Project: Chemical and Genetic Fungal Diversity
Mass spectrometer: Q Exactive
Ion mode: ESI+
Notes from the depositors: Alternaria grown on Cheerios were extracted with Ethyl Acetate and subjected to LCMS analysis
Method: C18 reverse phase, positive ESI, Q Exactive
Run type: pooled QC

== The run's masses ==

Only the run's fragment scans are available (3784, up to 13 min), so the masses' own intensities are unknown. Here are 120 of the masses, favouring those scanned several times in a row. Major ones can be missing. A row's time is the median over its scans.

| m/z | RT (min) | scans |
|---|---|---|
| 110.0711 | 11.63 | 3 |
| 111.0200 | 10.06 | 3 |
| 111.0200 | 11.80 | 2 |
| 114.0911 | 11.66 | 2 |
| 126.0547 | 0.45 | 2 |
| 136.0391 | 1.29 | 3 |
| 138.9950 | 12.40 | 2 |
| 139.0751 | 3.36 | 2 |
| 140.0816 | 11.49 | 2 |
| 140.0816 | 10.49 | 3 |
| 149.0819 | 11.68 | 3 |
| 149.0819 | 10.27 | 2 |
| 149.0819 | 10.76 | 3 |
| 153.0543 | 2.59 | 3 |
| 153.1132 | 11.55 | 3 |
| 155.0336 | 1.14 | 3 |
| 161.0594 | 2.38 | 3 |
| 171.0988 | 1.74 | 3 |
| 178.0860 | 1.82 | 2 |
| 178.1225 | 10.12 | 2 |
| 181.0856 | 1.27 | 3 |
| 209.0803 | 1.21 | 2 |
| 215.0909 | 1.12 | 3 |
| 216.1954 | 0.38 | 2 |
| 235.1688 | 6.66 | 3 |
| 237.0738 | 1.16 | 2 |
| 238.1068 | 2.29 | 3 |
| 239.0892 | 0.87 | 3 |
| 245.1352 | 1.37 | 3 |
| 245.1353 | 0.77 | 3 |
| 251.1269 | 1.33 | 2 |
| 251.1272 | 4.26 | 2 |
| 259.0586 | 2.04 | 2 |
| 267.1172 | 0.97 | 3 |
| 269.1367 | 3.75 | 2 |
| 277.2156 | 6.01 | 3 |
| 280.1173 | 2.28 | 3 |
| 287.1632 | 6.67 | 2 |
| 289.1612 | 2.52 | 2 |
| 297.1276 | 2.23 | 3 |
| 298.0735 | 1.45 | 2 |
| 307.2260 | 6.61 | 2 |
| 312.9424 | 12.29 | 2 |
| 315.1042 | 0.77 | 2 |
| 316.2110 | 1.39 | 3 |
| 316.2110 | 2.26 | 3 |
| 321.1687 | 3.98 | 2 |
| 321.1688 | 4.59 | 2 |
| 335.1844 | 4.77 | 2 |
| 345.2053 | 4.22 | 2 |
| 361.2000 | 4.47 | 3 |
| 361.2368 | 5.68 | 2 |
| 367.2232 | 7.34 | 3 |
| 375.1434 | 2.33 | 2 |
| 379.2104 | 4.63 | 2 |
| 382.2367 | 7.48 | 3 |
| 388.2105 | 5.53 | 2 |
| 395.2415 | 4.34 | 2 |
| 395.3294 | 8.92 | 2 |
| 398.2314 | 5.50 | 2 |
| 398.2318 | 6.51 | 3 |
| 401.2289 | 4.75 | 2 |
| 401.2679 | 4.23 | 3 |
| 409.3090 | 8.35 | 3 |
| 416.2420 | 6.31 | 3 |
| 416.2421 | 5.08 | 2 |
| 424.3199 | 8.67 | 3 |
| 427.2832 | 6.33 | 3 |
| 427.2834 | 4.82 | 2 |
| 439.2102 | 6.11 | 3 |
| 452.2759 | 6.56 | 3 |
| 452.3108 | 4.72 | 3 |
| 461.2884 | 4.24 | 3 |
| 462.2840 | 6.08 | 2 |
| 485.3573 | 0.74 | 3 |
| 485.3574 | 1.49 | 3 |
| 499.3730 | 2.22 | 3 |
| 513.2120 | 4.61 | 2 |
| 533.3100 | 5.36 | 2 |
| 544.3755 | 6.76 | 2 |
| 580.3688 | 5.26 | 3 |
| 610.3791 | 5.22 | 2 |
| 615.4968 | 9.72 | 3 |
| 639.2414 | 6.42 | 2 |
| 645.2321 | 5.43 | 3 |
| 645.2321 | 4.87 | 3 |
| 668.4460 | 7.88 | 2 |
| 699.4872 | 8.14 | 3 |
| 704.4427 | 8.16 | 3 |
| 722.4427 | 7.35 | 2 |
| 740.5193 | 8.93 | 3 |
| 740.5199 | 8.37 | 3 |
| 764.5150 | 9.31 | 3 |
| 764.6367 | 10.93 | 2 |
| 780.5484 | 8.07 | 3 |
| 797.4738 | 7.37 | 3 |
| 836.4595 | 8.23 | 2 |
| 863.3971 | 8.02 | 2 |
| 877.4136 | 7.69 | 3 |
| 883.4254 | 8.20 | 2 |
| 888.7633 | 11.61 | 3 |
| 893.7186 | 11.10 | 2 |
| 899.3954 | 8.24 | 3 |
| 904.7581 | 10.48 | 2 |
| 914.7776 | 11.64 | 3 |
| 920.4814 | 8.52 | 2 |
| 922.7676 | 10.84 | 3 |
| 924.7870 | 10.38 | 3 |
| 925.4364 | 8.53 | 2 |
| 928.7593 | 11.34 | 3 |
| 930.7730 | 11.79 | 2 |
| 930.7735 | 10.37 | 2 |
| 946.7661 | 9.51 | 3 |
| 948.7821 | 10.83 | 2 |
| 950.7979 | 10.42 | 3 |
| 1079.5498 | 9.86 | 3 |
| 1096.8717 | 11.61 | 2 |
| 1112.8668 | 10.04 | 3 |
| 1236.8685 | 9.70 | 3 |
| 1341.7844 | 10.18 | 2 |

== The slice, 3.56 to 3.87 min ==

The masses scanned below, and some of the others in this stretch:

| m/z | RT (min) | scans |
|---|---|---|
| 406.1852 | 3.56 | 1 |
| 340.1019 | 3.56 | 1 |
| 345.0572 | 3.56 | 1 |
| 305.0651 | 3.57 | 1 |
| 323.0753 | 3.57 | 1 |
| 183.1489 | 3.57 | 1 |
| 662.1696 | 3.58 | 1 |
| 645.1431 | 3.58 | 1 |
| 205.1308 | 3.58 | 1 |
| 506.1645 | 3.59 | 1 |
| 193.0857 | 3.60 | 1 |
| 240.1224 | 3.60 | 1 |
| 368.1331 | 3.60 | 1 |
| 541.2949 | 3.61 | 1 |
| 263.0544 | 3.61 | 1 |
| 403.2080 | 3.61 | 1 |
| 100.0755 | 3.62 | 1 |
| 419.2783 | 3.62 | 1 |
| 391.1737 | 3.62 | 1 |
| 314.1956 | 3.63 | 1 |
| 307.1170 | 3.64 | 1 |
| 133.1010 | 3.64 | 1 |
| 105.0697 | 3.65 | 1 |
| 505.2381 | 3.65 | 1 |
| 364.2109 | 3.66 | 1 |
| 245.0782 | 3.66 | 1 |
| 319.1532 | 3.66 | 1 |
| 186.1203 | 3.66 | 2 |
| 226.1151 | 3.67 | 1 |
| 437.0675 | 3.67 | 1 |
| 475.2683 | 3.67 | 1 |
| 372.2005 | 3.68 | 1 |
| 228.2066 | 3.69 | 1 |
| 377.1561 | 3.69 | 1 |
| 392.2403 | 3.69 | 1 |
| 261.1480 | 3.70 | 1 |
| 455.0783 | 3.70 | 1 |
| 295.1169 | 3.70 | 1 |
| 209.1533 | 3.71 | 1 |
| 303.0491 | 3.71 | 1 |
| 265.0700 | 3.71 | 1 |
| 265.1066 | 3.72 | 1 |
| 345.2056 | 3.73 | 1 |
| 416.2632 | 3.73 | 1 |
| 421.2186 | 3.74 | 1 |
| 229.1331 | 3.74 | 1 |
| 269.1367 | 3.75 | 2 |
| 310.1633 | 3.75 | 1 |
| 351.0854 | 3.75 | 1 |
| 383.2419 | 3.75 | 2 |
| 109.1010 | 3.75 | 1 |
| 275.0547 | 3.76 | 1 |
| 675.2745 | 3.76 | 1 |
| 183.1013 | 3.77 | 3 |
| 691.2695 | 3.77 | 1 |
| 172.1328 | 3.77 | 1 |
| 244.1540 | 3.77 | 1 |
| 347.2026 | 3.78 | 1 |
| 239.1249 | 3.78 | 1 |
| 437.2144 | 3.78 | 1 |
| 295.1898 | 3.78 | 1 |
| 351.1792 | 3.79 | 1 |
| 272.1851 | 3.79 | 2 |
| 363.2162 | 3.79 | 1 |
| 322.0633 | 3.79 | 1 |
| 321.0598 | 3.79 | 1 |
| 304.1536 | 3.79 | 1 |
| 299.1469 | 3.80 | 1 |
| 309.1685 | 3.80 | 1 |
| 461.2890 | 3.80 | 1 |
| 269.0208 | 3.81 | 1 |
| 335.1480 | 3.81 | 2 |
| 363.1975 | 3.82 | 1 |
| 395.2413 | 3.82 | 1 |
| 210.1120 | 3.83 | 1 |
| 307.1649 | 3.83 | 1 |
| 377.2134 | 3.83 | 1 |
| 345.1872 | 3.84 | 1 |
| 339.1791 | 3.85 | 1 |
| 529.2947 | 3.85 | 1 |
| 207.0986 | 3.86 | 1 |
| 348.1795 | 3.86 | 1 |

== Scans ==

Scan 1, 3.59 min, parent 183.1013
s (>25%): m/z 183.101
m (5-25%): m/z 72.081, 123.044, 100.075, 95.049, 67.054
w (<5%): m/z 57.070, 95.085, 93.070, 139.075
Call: Composition C10H15O3+; not identified further.
Assigned peaks:
183.101 = precursor
139.075 = C8H11O2+ (C2H4O lost)
123.044 = C7H7O2+ (C3H8O lost)
95.085 = C7H11+ (C3H4O3 lost)
95.049 = C6H7O+ (C4H8O2 lost)
93.070 = C7H9+ (C3H6O3 lost)
67.054 = C5H7+
57.070 = C4H9+

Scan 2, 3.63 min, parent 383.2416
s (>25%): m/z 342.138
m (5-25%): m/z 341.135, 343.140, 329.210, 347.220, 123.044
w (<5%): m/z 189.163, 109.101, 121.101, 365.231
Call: Ion C21H35O6+, likely [M+H]+ of C21H34O6; structure open. Some main peaks are unassigned, so the spectrum may be mixed.

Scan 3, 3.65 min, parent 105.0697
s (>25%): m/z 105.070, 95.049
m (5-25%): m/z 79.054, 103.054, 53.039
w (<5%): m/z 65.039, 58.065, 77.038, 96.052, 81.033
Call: Composition C8H9+; not identified further.

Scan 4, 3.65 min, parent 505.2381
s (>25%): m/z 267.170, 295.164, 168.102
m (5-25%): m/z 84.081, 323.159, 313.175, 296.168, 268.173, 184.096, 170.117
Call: Fragments with one fitting formula: 170.117 C9H16NO2+, 84.081 C5H10N+. Tentative formulas, best first: C23H41N2O6S2+, score 0.38.

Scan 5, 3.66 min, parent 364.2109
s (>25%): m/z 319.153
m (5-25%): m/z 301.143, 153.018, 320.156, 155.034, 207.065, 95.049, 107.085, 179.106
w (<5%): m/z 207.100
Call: Composition C20H30NO5+; not identified further.
Assigned peaks:
319.153 = C18H23O5+ (C2H7N lost)
301.143 = C18H21O4+
207.100 = C12H15O3+
207.065 = C11H11O4+
179.106 = C11H15O2+
155.034 = C7H7O4+
153.018 = C7H5O4+
107.085 = C8H11+
95.049 = C6H7O+

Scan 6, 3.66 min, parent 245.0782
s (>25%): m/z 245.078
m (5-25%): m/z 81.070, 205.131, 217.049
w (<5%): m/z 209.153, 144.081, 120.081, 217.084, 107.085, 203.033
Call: Precursor loses CO to 217.084. Fragments with one fitting formula: 107.085 C8H11+, 81.070 C6H9+.

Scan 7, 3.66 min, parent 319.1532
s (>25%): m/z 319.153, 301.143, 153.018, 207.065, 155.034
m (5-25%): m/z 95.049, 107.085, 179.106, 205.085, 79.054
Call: Composition C18H23O5+; not identified further.
Assigned peaks:
319.153 = precursor
301.143 = C18H21O4+ (H2O lost)
207.065 = C11H11O4+
205.085 = C12H13O3+
179.106 = C11H15O2+
155.034 = C7H7O4+
153.018 = C7H5O4+
107.085 = C8H11+
95.049 = C6H7O+
79.054 = C6H7+

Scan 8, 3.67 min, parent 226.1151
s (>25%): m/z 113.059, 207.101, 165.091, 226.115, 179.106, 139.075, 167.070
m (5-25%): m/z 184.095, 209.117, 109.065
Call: Ion C12H17O4+, likely [M+H]+ of C12H16O4; structure open. What was isolated is the M+1 isotope of that ion.

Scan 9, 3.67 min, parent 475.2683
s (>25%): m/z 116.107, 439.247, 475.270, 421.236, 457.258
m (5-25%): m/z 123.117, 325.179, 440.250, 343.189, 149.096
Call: Ion formula probably C27H39O7+.
Assigned peaks:
475.270 = precursor
457.258 = C27H37O6+ (H2O lost)
439.247 = C27H35O5+ (2 H2O lost)
421.236 = C27H33O4+ (3 H2O lost)
343.189 = C21H27O4+
325.179 = C21H25O3+
149.096 = C10H13O+
123.117 = C9H15+

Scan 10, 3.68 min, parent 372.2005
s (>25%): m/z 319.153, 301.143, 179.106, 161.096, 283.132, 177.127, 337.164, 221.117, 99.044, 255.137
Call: Ion C18H30NO7+, likely [M+NH4]+ of C18H26O7; structure open.
Assigned peaks:
337.164 = C18H25O6+ (H2O + NH3 lost)
319.153 = C18H23O5+ (2 H2O + NH3 lost)
301.143 = C18H21O4+
283.132 = C18H19O3+
255.137 = C17H19O2+
221.117 = C13H17O3+
179.106 = C11H15O2+
177.127 = C12H17O+
161.096 = C11H13O+
99.044 = C5H7O2+

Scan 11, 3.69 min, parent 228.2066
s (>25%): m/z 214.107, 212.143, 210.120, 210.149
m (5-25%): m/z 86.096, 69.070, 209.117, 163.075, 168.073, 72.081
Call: Composition C12H26N3O+; not identified further. A better scan would help confirm this.

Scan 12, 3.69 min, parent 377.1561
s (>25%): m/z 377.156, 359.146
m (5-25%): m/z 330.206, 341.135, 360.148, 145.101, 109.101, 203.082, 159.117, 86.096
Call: Comes out with scan 10, and the two masses fit one molecule, C18H26O7, as [M+NH4]+ there and [M+Na]+ here. Going by this scan only: Precursor loses H2O to 359.146, 2 H2O to 341.135. Fragments with one fitting formula: 159.117 C12H15+, 145.101 C11H13+, 109.101 C8H13+, 86.096 C5H12N+.

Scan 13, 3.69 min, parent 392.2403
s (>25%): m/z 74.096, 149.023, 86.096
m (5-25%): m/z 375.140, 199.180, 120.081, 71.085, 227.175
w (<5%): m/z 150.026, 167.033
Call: Fragments with one fitting formula: 120.081 C8H10N+, 86.096 C5H12N+, 74.096 C4H12N+, 71.085 C5H11+. Often a marker: 86.096 (leucine or isoleucine immonium); isomers are possible.

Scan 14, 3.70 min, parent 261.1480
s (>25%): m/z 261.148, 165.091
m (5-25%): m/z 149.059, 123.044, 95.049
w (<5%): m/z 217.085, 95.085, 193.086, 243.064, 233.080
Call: Composition C16H21O3+; not identified further.
Assigned peaks:
261.148 = precursor
217.085 = C13H13O3+ (C3H8 lost)
193.086 = C11H13O3+ (C5H8 lost)
165.091 = C10H13O2+ (C6H8O lost)
149.059 = C9H9O2+
123.044 = C7H7O2+
95.085 = C7H11+
95.049 = C6H7O+

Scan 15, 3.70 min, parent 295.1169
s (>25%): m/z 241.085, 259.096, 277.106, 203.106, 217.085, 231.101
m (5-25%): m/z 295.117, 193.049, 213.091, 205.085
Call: Composition C15H19O6+; not identified further.
Assigned peaks:
295.117 = precursor
277.106 = C15H17O5+ (H2O lost)
259.096 = C15H15O4+ (2 H2O lost)
241.085 = C15H13O3+ (3 H2O lost)
231.101 = C14H15O3+ (CH2O2 + H2O lost)
217.085 = C13H13O3+ (C2H6O3 lost)
213.091 = C14H13O2+
205.085 = C12H13O3+ (C3H6O3 lost)
203.106 = C13H15O2+ (C2H4O4 lost)
193.049 = C10H9O4+

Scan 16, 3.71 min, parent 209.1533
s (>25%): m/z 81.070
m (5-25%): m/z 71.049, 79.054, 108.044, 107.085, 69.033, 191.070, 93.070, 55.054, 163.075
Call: Composition C13H21O2+; not identified further.
Assigned peaks:
107.085 = C8H11+
93.070 = C7H9+
81.070 = C6H9+
79.054 = C6H7+
71.049 = C4H7O+
69.033 = C4H5O+
55.054 = C4H7+

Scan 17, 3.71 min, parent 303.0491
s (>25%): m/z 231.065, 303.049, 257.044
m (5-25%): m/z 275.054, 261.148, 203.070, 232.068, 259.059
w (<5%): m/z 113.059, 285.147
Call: Composition C15H11O7+; not identified further.
Assigned peaks:
303.049 = precursor
275.054 = C14H11O6+ (CO lost)
259.059 = C14H11O5+ (CO2 lost)
257.044 = C14H9O5+ (CH2O2 lost)
231.065 = C13H11O4+ (C2O3 lost)
203.070 = C12H11O3+ (C3O4 lost)

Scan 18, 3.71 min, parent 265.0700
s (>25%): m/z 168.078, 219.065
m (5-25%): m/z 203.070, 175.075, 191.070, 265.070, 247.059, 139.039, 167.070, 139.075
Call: Ion C13H13O6+, likely [M+H]+ of C13H12O6; structure open.
Assigned peaks:
265.070 = precursor
247.059 = C13H11O5+ (H2O lost)
219.065 = C12H11O4+ (CH2O2 lost)
203.070 = C12H11O3+ (CH2O3 lost)
191.070 = C11H11O3+ (C2H2O3 lost)
175.075 = C11H11O2+ (C2H2O4 lost)
167.070 = C9H11O3+ (C4H2O3 lost)
139.039 = C7H7O3+

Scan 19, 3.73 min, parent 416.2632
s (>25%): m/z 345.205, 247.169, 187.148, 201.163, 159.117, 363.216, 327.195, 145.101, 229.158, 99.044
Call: Ion C21H38NO7+, likely [M+NH4]+ of C21H34O7; structure open.
Assigned peaks:
363.216 = C21H31O5+ (2 H2O + NH3 lost)
345.205 = C21H29O4+
327.195 = C21H27O3+
201.163 = C15H21+
187.148 = C14H19+
159.117 = C12H15+
145.101 = C11H13+
99.044 = C5H7O2+

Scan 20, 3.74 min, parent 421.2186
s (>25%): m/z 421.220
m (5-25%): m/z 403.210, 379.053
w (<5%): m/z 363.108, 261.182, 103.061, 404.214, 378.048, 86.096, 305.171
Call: Appears at about the same time as scan 19, and together they fit one molecule, C21H34O7, as [M+NH4]+ there and [M+Na]+ here. That would make the ion C21H34NaO7+.

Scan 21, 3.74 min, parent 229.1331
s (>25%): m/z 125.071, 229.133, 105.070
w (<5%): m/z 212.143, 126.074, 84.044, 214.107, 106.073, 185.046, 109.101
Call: Ion C14H17N2O+, likely [M+H]+ of C14H16N2O; structure open.
Assigned peaks:
229.133 = precursor
125.071 = C6H9N2O+
105.070 = C8H9+

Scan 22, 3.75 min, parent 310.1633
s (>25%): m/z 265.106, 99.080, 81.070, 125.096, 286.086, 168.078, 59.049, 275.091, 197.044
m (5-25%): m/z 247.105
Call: Ion C16H24NO5+, likely [M+NH4]+ of C16H20O5; structure open. A better scan would help confirm this.
Assigned peaks:
265.106 = C14H17O5+ (C2H7N lost)
197.044 = C9H9O5+
168.078 = C9H12O3+•
125.096 = C8H13O+
99.080 = C6H11O+
81.070 = C6H9+
59.049 = C3H7O+

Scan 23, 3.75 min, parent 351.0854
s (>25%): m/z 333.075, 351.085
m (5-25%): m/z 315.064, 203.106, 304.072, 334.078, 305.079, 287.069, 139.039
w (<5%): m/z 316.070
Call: Ion C20H15O6+, likely [M+H]+ of C20H14O6; structure open.
Assigned peaks:
351.085 = precursor
333.075 = C20H13O5+ (H2O lost)
315.064 = C20H11O4+ (2 H2O lost)
305.079 = C19H13O4+ (CH2O2 lost)
304.072 = C19H12O4+•
287.069 = C19H11O3+ (CH2O2 + H2O lost)
139.039 = C7H7O3+
Candidates for C20H14O6 [M+H]+, with the chance of each:
0.23 4,7,8,9,10-pentahydroxy-8,9-dihydro-7H-perylen-3-one, O=C1C=Cc2c3ccc(O)c4c3c(c3ccc(O)c1c23)C(O)C(O)C4O
0.20 Stemphyltoxin II, O=C1CCC2(O)c3c(ccc(O)c31)-c1ccc(O)c3c1C2C1OC1C3=O
0.16 Alteichin, O=C1CC(O)C2c3c(ccc(O)c31)-c1ccc(O)c3c1C2(O)C=CC3=O
0.41 something else

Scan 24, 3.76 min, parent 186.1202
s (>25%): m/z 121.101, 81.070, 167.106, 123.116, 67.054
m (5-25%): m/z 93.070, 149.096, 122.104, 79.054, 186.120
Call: Ion C10H17O3+, likely [M+H]+ of C10H16O3; structure open. What was isolated is the M+1 isotope of that ion.

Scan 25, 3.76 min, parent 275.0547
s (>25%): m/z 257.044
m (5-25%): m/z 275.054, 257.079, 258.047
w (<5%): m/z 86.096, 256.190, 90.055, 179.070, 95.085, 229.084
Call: Ion formula probably C14H11O6+.
Assigned peaks:
275.054 = precursor
257.044 = C14H9O5+ (H2O lost)

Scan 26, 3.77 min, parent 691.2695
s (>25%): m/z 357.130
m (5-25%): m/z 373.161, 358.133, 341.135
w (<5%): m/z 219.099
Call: Tentative formulas, best first: C36H44NaO12+, score 0.17.

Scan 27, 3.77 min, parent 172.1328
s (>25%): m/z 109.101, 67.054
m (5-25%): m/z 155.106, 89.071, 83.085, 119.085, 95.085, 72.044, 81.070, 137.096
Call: Ion C9H18NO2+, likely [M+NH4]+ of C9H14O2; structure open.
Assigned peaks:
155.106 = C9H15O2+ (NH3 lost)
137.096 = C9H13O+ (H2O + NH3 lost)
119.085 = C9H11+ (2 H2O + NH3 lost)
109.101 = C8H13+ (CH5NO2 lost)
95.085 = C7H11+ (C2H7NO2 lost)
83.085 = C6H11+ (C3H7NO2 lost)
81.070 = C6H9+ (C3H9NO2 lost)
67.054 = C5H7+

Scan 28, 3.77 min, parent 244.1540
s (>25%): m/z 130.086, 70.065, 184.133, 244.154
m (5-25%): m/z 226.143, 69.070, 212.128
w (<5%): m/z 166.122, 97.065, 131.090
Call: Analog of 3-hydroxypentanoyl proline (CCC(O)CC(=O)N1CCCC1C(=O)O); mass difference +28.0313, +C2H4. So [M+H]+ of C12H21NO4. The scaffold is a hypothesis.
Assigned peaks:
244.154 = precursor
226.143 = C12H20NO3+ (H2O lost)
212.128 = C11H18NO3+ (CH4O lost)
184.133 = C10H18NO2+ (C2H4O2 lost)
166.122 = C10H16NO+ (C2H6O3 lost)
130.086 = C6H12NO2+
97.065 = C6H9O+
70.065 = C4H8N+

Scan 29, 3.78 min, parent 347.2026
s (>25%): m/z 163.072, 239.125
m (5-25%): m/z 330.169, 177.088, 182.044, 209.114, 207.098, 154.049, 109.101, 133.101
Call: [M+H]+ of C13H26N6O5; best candidate, uncertain: COCNc1nc(N(COC)COC)nc(N(COC)COC)n1.
Assigned peaks:
182.044 = C8H8NO4+
177.088 = C7H9N6+
163.072 = C6H7N6+
154.049 = C7H8NO3+
109.101 = C8H13+
Candidates for C13H26N6O5 [M+H]+, with the chance of each:
0.65 COCNc1nc(N(COC)COC)nc(N(COC)COC)n1
0.35 something else

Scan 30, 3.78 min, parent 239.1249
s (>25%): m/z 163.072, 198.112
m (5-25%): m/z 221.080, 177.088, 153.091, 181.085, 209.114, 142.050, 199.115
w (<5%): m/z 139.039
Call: Composition C11H20NaO4+; not identified further. Another ion of the same compound would help confirm this.
Assigned peaks:
209.114 = C10H18NaO3+ (CH2O lost)
177.088 = C9H14NaO2+ (C2H6O2 lost)
163.072 = C8H12NaO2+ (C3H8O2 lost)
153.091 = C9H13O2+

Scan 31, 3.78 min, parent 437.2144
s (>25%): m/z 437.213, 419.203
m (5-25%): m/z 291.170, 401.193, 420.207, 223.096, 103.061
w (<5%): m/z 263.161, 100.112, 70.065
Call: Ion C21H34NaO8+, likely [M+Na]+ of C21H34O8; structure open.
Assigned peaks:
437.213 = precursor
419.203 = C21H32NaO7+ (H2O lost)
263.161 = C14H24NaO3+
223.096 = C12H15O4+

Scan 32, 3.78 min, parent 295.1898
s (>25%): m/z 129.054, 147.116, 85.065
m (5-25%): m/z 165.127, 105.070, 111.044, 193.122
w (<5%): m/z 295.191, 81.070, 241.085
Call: Composition C17H27O4+; not identified further.
Assigned peaks:
295.191 = precursor
193.122 = C12H17O2+
165.127 = C11H17O+
147.116 = C11H15+
129.054 = C6H9O3+
111.044 = C6H7O2+
105.070 = C8H9+
85.065 = C5H9O+
81.070 = C6H9+

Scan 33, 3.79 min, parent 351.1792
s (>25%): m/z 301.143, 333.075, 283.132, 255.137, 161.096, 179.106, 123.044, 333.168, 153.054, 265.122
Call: Ion C19H27O6+, likely [M+H]+ of C19H26O6; structure open.
Assigned peaks:
333.168 = C19H25O5+ (H2O lost)
301.143 = C18H21O4+
283.132 = C18H19O3+
265.122 = C18H17O2+
255.137 = C17H19O2+
179.106 = C11H15O2+
161.096 = C11H13O+
153.054 = C8H9O3+
123.044 = C7H7O2+
Candidates for C19H26O6 [M+H]+, with the chance of each:
0.07 COC(=O)C(C)=CCCC(C)=CCC1(CC(=O)O)CC(=O)CCC1=O
0.03 C=C(CCC(=O)O)C1CCC2(C)OC3=C(CC12)C(=O)C(OC)CC3O (in silico)
0.90 something else

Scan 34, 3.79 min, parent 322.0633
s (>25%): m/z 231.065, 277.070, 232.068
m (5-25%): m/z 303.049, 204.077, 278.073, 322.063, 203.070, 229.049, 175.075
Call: Ion C15H13O8+, likely [M+H]+ of C15H12O8; structure open. What was isolated is the M+1 isotope of that ion.

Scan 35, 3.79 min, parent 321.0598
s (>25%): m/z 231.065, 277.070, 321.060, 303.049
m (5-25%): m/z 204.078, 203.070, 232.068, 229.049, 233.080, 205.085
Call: Tentatively alternarian acid, COc1cc(O)c(C(=O)O)c(-c2c(C)cc(C(=O)O)oc2=O)c1 or a related isomer (C15H12O8, [M+H]+).
Assigned peaks:
321.060 = precursor
303.049 = C15H11O7+ (H2O lost)
277.070 = C14H13O6+ (CO2 lost)
233.080 = C13H13O4+ (C2O4 lost)
231.065 = C13H11O4+ (C2H2O4 lost)
229.049 = C13H9O4+ (C2H4O4 lost)
205.085 = C12H13O3+
203.070 = C12H11O3+
Candidates for C15H12O8 [M+H]+, with the chance of each:
0.10 alternarian acid, COc1cc(O)c(C(=O)O)c(-c2c(C)cc(C(=O)O)oc2=O)c1
0.05 Alternatain B, COc1cc(O)c(C(=O)O)c(-c2cc(=O)oc(C(=O)O)c2C)c1
0.85 something else

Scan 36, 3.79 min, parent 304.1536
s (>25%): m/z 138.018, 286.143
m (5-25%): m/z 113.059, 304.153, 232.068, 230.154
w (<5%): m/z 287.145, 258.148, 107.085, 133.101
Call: Ion C17H22NO4+, likely [M+H]+ of C17H21NO4; structure open.
Assigned peaks:
304.153 = precursor
286.143 = C17H20NO3+ (H2O lost)
258.148 = C16H20NO2+ (CH2O2 lost)
230.154 = C15H20NO+ (C2H2O3 lost)
138.018 = C6H4NO3+
133.101 = C10H13+
113.059 = C6H9O2+
107.085 = C8H11+
Candidates for C17H21NO4 [M+H]+, with the chance of each:
0.11 Solanapyrone F, CC1C=CC2CC(O)CCC2C1c1cc(N)c(C=O)c(=O)o1
0.89 something else

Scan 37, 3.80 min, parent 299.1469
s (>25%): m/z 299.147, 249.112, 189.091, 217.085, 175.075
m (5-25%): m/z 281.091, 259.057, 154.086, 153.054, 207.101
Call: Ion formula probably C13H24NaO6+. Another ion of the same compound would help confirm this.

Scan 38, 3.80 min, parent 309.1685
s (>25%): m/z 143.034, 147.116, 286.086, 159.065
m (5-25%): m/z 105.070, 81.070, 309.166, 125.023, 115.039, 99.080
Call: Precursor loses C6H10O5 to 147.116. Fragments with one fitting formula: 159.065 C7H11O4+, 147.116 C11H15+, 143.034 C6H7O4+, 125.023 C6H5O3+, 115.039 C5H7O3+, 105.070 C8H9+, 99.080 C6H11O+, 81.070 C6H9+.

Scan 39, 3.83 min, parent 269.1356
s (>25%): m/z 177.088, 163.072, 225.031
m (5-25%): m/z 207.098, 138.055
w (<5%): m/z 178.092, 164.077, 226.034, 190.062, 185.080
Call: Ion formula probably C12H22NaO5+. Another ion of the same compound would help confirm this.
Assigned peaks:
207.098 = C10H16NaO3+ (C2H6O2 lost)
177.088 = C9H14NaO2+ (C3H8O3 lost)
163.072 = C8H12NaO2+

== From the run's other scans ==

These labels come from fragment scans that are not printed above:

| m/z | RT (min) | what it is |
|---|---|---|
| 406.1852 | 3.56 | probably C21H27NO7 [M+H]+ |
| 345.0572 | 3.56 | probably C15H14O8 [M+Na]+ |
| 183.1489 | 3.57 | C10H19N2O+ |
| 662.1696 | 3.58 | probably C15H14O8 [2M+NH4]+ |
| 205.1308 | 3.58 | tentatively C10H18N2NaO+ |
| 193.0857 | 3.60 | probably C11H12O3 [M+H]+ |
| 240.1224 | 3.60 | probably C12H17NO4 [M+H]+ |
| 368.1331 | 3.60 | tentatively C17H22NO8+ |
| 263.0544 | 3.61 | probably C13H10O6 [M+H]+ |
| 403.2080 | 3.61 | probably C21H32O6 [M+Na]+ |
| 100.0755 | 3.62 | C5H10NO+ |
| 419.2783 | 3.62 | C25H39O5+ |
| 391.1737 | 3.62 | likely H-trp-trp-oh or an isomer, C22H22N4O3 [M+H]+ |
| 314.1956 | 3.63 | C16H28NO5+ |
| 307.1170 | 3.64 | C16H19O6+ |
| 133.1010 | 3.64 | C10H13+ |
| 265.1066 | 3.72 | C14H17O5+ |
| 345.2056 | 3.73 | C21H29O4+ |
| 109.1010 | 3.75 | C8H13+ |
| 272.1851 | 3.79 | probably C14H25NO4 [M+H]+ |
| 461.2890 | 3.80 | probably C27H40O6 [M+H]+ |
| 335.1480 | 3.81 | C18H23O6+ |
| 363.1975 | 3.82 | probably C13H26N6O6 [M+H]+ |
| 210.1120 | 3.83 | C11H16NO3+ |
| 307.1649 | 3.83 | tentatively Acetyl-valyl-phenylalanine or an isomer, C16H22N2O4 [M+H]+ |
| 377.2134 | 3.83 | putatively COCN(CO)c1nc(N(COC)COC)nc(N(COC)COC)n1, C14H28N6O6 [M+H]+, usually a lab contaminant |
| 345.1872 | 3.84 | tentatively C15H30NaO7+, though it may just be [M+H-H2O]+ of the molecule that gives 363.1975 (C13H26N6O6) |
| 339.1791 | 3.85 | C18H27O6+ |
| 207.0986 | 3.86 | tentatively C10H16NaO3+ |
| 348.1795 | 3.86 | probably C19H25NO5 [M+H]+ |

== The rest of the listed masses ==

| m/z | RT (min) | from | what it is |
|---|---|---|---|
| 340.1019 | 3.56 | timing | probably [M+NH4]+ of the molecule that gives 345.0572 (C15H14O8) |
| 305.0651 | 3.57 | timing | probably [M+H-H2O]+ of the molecule that gives 345.0572 (C15H14O8) |
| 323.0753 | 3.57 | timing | probably [M+H]+ of the molecule that gives 345.0572 (C15H14O8) |
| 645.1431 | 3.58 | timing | probably [2M+H]+ of the molecule that gives 662.1696 (C15H14O8) |
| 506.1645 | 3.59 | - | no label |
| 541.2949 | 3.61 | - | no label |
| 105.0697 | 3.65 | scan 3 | probably C8H9+ |
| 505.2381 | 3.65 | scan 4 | no label |
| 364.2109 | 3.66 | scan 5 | C20H30NO5+ |
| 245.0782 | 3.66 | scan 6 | no label |
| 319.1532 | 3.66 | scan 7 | C18H23O5+ |
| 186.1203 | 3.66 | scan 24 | perhaps an isotope peak of C10H17O3+ |
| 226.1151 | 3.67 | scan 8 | perhaps an isotope peak of C12H17O4+ |
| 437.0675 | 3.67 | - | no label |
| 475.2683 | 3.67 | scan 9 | tentatively C27H39O7+ |
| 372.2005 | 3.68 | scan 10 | probably C18H26O7 [M+NH4]+ |
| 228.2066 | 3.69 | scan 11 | probably C12H26N3O+ |
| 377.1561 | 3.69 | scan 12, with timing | probably [M+Na]+ of the molecule that gives 372.2005 (C18H26O7) |
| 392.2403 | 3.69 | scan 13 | no label |
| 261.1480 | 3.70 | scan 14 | C16H21O3+ |
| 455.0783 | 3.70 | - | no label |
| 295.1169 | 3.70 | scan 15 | C15H19O6+ |
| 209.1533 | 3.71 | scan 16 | C13H21O2+ |
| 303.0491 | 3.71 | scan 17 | C15H11O7+ |
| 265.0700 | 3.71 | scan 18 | probably C13H12O6 [M+H]+ |
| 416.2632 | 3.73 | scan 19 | probably C21H34O7 [M+NH4]+ |
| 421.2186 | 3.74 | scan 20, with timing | probably [M+Na]+ of the molecule that gives 416.2632 (C21H34O7) |
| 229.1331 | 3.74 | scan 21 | probably C14H16N2O [M+H]+ |
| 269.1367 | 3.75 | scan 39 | tentatively C12H22NaO5+ |
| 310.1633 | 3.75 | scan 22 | probably C16H20O5 [M+NH4]+ |
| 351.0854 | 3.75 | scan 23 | probably C20H14O6 [M+H]+ |
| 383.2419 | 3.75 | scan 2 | probably C21H34O6 [M+H]+ (the spectrum may be mixed) |
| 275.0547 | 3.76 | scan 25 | tentatively C14H11O6+ |
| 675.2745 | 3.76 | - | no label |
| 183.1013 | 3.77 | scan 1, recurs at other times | C10H15O3+ (perhaps background, or a peak's tail) |
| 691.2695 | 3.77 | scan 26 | no label |
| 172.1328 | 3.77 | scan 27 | probably C9H14O2 [M+NH4]+ |
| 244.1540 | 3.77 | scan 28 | probably C12H21NO4 [M+H]+ |
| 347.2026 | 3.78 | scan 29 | tentatively COCNc1nc(N(COC)COC)nc(N(COC)COC)n1, C13H26N6O5 [M+H]+, usually a lab contaminant |
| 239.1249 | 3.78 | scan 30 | probably C11H20NaO4+ |
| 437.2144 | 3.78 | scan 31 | probably C21H34O8 [M+Na]+ |
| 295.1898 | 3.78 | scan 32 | C17H27O4+ |
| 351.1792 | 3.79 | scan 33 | probably C19H26O6 [M+H]+ |
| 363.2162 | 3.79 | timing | probably [M+H-2H2O]+ of the molecule that gives 416.2632 (C21H34O7) |
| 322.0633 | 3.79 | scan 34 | perhaps an isotope peak of C15H13O8+ |
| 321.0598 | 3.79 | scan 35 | tentatively alternarian acid or an isomer, C15H12O8 [M+H]+ |
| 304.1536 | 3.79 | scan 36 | probably C17H21NO4 [M+H]+ |
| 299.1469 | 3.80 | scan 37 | tentatively C13H24NaO6+ |
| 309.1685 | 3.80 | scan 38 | no label |
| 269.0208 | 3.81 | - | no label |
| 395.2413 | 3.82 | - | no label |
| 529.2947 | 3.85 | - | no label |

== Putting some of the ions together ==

- At 3.56 min, 4 masses probably come from one molecule, C15H14O8: 345.0572 [M+Na]+, 323.0753 [M+H]+, 340.1019 [M+NH4]+ and 305.0651 [M+H-H2O]+.
- At 3.58 min, 2 masses probably come from one molecule, C15H14O8: 662.1696 [2M+NH4]+ and 645.1431 [2M+H]+.
- At 3.68 min, 2 masses probably come from one molecule, C18H26O7: 372.2005 [M+NH4]+ and 377.1561 [M+Na]+.
- At 3.73 min, 3 masses probably come from one molecule, C21H34O7: 416.2632 [M+NH4]+, 421.2186 [M+Na]+ and 363.2162 [M+H-2H2O]+.